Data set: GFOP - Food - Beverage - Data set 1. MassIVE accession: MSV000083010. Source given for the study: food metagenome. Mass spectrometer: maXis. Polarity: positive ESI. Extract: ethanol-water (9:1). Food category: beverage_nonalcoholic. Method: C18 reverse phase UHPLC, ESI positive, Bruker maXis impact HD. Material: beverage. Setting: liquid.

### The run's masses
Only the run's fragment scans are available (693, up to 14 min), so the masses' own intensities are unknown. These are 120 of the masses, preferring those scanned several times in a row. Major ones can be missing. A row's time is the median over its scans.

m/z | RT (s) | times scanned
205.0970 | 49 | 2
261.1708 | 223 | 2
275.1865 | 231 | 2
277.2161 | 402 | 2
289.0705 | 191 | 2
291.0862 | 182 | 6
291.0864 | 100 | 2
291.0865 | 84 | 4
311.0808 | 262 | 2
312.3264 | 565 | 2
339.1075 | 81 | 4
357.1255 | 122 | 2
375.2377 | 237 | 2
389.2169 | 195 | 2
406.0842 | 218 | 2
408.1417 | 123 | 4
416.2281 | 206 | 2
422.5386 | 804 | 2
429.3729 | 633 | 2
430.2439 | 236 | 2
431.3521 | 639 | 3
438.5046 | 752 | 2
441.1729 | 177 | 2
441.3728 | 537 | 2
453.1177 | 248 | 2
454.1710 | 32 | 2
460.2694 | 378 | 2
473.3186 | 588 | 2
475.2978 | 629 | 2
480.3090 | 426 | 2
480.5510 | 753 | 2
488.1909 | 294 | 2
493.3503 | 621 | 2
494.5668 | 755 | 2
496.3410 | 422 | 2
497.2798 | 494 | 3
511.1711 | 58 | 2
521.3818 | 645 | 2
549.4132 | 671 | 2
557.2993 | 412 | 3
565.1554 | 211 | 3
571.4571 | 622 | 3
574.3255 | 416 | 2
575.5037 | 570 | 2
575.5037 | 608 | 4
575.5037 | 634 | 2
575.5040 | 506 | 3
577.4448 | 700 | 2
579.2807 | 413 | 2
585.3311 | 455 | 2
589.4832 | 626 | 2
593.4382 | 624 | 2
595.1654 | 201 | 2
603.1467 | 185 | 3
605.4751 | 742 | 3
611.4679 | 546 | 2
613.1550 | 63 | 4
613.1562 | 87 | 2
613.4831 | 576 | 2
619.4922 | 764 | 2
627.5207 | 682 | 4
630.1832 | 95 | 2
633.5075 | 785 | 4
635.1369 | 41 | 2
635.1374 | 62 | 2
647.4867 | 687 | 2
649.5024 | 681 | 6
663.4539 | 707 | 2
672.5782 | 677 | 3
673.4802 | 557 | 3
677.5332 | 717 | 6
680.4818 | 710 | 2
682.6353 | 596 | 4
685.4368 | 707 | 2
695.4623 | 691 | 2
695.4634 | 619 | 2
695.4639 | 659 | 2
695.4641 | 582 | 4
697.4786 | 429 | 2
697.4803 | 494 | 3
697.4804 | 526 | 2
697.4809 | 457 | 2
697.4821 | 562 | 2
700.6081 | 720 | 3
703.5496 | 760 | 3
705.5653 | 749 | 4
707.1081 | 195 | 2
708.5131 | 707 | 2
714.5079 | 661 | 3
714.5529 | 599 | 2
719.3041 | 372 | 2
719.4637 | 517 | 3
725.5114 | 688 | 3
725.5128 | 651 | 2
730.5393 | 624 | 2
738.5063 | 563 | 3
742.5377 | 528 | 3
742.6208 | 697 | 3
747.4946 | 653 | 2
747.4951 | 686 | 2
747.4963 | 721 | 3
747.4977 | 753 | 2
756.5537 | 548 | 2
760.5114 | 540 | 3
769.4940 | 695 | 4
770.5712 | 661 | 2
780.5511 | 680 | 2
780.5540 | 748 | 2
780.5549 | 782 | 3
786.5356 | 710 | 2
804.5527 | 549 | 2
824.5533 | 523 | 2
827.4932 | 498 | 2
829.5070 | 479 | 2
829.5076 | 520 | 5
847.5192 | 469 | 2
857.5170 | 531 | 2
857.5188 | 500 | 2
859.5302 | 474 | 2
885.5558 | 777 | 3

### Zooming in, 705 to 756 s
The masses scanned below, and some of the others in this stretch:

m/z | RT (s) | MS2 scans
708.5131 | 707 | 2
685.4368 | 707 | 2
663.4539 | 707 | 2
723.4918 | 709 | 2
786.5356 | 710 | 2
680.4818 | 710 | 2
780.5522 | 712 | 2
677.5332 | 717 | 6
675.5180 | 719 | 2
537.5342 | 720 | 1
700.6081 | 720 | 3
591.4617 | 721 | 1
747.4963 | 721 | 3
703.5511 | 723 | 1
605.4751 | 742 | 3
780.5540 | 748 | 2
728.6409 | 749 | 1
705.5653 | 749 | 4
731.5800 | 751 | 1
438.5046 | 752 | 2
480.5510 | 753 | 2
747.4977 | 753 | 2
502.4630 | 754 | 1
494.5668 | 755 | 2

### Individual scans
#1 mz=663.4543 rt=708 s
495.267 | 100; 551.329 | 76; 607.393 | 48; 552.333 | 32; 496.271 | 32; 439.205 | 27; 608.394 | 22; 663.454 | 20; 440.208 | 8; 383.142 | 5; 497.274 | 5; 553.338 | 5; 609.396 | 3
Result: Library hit: Tris(2,4-di-tert-butylphenyl)phosphate; C42H63O4P; [M+H]+; CC(C)(C)c1ccc(OP(=O)(Oc2ccc(C(C)(C)C)cc2C(C)(C)C)Oc2ccc(C(C)(C)C)cc2C(C)(C)C)c(C(C)(C)C)c1.
Fragment ions:
- m/z 495.267 C30H40O4P+
- m/z 551.329 C34H48O4P+
- m/z 607.393 C38H56O4P+ (C4H8 lost)
- m/z 663.454 C42H64O4P+ precursor

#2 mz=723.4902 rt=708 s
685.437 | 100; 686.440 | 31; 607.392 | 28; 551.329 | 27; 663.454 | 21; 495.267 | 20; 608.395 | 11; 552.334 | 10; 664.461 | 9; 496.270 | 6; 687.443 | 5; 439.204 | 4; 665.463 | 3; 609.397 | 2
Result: Ion formula C39H73NaO8P+; adduct and structure open. This scan alone may not settle the call. Much of the strong signal is not assigned to this ion.

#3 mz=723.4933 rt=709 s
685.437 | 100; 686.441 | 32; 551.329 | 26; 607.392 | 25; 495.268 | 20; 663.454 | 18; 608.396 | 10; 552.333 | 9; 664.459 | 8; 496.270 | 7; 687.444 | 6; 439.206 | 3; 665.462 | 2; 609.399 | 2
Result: Tentative composition C41H72O8P+. This scan alone may not settle the call. Much of the strong signal is not assigned to this ion.

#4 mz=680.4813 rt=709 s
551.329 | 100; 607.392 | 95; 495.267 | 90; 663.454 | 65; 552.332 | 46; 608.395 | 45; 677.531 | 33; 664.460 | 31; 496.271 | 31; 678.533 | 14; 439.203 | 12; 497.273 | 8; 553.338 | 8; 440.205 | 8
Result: Appears at about the same time as scan 1, and the two masses fit one molecule, C42H63O4P, as [M+H]+ there and [M+NH4]+ here. Likely Tris(2,4-di-tert-butylphenyl)phosphate, CC(C)(C)c1ccc(OP(=O)(Oc2ccc(C(C)(C)C)cc2C(C)(C)C)Oc2ccc(C(C)(C)C)cc2C(C)(C)C)c(C(C)(C)C)c1 (C42H63O4P, [M+NH4]+). Likely class: Organic phosphoric acids and derivatives.
Structure candidates for C42H63O4P [M+NH4]+, most likely first:
- Tris(2,4-di-tert-butylphenyl)phosphate, CC(C)(C)c1ccc(OP(=O)(Oc2ccc(C(C)(C)C)cc2C(C)(C)C)Oc2ccc(C(C)(C)C)cc2C(C)(C)C)c(C(C)(C)C)c1, p=0.83
- not listed, p=0.17
Fragment ions:
- m/z 439.203 C26H32O4P+
- m/z 495.267 C30H40O4P+
- m/z 551.329 C34H48O4P+
- m/z 607.392 C38H56O4P+ (C4H11N lost)
- m/z 663.454 C42H64O4P+ (NH3 lost)

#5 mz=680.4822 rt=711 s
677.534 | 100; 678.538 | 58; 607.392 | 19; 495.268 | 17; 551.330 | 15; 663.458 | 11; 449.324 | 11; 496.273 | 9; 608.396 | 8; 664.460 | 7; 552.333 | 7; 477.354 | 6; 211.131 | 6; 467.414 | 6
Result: Elutes with scan 1, and together they fit one molecule, C42H63O4P, as [M+H]+ there and [M+NH4]+ here. The ion is then C42H67NO4P+.

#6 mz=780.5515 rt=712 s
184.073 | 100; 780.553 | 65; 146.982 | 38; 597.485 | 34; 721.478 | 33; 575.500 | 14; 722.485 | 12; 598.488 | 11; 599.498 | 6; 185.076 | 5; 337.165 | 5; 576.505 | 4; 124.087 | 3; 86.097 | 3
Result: Tentative composition C42H80NNaO8P+.
Fragment ions:
- m/z 146.982 C2H5NaO4P+
- m/z 599.498 C37H68NaO4+
- m/z 721.478 C39H71NaO8P+ (C3H9N lost)
- m/z 722.485 C39H72NaO8P+•
- m/z 780.553 C42H80NNaO8P+ precursor

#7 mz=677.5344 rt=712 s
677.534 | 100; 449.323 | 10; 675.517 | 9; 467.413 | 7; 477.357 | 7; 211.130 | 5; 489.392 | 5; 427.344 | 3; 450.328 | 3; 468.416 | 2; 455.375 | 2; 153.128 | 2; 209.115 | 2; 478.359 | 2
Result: Tentative composition C39H74NaO7+.

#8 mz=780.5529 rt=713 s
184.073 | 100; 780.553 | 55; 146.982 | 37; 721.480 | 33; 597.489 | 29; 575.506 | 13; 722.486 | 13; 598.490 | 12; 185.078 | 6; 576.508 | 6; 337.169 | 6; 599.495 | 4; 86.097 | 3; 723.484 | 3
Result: Tentative composition C42H80NNaO8P+. Likely class: Glycerophospholipids.
Fragment ions:
- m/z 146.982 C2H5NaO4P+
- m/z 575.506 C40H65NO+•
- m/z 597.489 C39H65O4+
- m/z 721.480 C39H71NaO8P+ (C3H9N lost)
- m/z 780.553 C42H80NNaO8P+ precursor

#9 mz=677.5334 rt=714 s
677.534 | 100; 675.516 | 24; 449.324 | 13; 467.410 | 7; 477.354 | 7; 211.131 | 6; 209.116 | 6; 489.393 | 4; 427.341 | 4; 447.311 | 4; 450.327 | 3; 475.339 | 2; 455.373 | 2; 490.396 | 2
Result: Ion formula C39H74NaO7+; adduct and structure open. This scan alone may not settle the call.
Fragment ions:
- m/z 209.116 C12H17O3+
- m/z 211.131 C10H20NaO3+
- m/z 449.324 C25H46NaO5+
- m/z 455.373 C27H51O5+
- m/z 467.410 C29H55O4+
- m/z 475.339 C27H48NaO5+
- m/z 477.354 C27H50NaO5+
- m/z 489.393 C29H54NaO4+
- m/z 677.534 C39H74NaO7+ precursor

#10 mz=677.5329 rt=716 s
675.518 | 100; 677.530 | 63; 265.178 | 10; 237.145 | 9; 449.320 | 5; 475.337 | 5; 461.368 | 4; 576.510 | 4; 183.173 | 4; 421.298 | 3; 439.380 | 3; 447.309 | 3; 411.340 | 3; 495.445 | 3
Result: Tentative composition C39H74NaO7+.

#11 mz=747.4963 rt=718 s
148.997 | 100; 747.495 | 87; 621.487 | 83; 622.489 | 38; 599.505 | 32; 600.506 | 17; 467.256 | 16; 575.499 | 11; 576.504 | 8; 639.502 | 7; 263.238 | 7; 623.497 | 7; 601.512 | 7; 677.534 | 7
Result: [M+Na]+ of C41H73O8P; a weak lead is CCCCCC=CCC=CCCCCCCCC(=O)OCC(COP(=O)(O)OCC)OC(=O)CCCCCCCC=CCC=CCCCCC or something close to it.
Fragment ions:
- m/z 148.997 C2H7NaO4P+
- m/z 467.256 C25H40O6P+
- m/z 575.499 C35H68NaO4+
- m/z 599.505 C39H67O4+
- m/z 623.497 C39H68NaO4+

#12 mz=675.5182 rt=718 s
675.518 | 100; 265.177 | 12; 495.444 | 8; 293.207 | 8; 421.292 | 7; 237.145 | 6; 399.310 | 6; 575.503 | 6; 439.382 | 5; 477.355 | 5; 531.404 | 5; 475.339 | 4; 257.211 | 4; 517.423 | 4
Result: Tentative composition C39H72NaO7+.
Fragment ions:
- m/z 237.145 C12H22NaO3+
- m/z 257.211 C15H29O3+
- m/z 265.177 C14H26NaO3+
- m/z 293.207 C16H30NaO3+
- m/z 399.310 C23H43O5+
- m/z 475.339 C27H48NaO5+
- m/z 575.503 C37H67O4+
- m/z 675.518 C39H72NaO7+ precursor

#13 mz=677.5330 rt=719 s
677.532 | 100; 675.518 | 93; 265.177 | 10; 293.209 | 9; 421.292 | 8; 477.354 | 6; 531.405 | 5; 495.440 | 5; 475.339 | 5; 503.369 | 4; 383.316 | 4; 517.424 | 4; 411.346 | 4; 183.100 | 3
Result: Tentative composition C39H74NaO7+. This scan alone may not settle the call.

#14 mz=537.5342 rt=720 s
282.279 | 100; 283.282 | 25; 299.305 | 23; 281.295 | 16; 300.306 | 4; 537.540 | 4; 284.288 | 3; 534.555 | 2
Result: [M+H]+ of C34H68N2O2; a weak lead is N-[2-(hexadecanoylamino)ethyl]hexadecanamide, CCCCCCCCCCCCCCCC(=O)NCCNC(=O)CCCCCCCCCCCCCCC or something close to it.
Fragment ions:
- m/z 281.295 C18H37N2+
- m/z 282.279 C18H36NO+
- m/z 299.305 C18H39N2O+
- m/z 537.540 C34H69N2O2+ precursor

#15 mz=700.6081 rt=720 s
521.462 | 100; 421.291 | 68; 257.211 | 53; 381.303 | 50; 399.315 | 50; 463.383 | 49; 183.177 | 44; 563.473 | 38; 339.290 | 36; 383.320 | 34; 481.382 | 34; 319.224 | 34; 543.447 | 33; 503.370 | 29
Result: Tentative composition C41H82NO7+.

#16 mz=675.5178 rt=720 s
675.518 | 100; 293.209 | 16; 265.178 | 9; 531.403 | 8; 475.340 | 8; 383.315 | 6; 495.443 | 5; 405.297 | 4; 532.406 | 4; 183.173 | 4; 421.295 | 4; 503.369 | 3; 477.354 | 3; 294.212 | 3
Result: Tentative composition C39H72NaO7+.
Fragment ions:
- m/z 183.173 C12H23O+
- m/z 265.178 C14H26NaO3+
- m/z 293.209 C16H30NaO3+
- m/z 383.315 C23H43O4+
- m/z 421.295 C25H41O5+
- m/z 475.340 C27H48NaO5+
- m/z 503.369 C29H52NaO5+
- m/z 531.403 C31H56NaO5+
- m/z 675.518 C39H72NaO7+ precursor

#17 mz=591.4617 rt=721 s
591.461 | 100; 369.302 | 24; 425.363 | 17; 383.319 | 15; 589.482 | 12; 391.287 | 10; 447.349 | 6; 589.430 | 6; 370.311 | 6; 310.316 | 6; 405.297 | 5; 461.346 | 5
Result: Tentative composition C34H64NaO6+. This scan alone may not settle the call.

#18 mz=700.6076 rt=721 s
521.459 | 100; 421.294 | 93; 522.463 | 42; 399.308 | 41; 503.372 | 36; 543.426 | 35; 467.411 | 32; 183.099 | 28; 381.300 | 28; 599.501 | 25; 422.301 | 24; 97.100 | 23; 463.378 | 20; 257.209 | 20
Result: Tentative composition C41H82NO7+. Much of the strong signal is not assigned to this ion.

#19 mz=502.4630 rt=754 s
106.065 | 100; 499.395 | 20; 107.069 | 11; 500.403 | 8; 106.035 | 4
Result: By mass alone: 106.065 C7H8N+. Candidate ion formulas, none certain: C33H60NO2+, score 0.19.

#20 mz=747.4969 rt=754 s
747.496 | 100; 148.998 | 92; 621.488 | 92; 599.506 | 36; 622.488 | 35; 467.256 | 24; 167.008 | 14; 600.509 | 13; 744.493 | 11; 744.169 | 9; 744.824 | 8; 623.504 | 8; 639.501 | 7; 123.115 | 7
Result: Tentative composition C41H73NaO8P+. This scan alone may not settle the call.

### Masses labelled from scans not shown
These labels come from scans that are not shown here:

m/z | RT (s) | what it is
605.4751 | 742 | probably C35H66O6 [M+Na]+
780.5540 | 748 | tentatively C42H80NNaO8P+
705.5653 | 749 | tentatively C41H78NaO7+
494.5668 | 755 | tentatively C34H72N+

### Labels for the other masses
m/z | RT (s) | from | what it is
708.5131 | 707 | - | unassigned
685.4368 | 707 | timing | probably [M+Na]+ of the molecule that gives 663.4539 (putatively Tris(2,4-di-tert-butylphenyl)phosphate), usually a lab contaminant
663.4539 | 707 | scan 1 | putatively Tris(2,4-di-tert-butylphenyl)phosphate, C42H63O4P [M+H]+, usually a lab contaminant
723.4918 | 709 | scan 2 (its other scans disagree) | probably C39H73NaO8P+ (the spectrum may be mixed)
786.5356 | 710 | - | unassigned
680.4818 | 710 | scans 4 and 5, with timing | probably [M+NH4]+ of the molecule that gives 663.4539 (putatively Tris(2,4-di-tert-butylphenyl)phosphate), usually a lab contaminant
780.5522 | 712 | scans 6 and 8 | tentatively C42H80NNaO8P+
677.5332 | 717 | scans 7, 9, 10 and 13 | tentatively C39H74NaO7+
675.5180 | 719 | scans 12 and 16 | tentatively C39H72NaO7+
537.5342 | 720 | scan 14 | tentatively N-[2-(hexadecanoylamino)ethyl]hexadecanamide or an isomer, C34H68N2O2 [M+H]+, usually a lab contaminant
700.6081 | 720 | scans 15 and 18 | tentatively C41H82NO7+
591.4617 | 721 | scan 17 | tentatively C34H64NaO6+
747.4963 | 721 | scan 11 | tentatively CCCCCC=CCC=CCCCCCCCC(=O)OCC(COP(=O)(O)OCC)OC(=O)CCCCCCCC=CCC=CCCCCC or an isomer, C41H73O8P [M+Na]+
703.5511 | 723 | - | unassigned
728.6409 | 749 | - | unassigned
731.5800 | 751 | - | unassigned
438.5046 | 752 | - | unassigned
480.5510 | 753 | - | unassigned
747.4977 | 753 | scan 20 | tentatively C41H73NaO8P+
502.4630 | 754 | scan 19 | unassigned

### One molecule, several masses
- At 707 s, 3 masses probably come from one molecule, putatively Tris(2,4-di-tert-butylphenyl)phosphate (C42H63O4P), usually a lab contaminant: 663.4539 [M+H]+, 685.4368 [M+Na]+ and 680.4818 [M+NH4]+.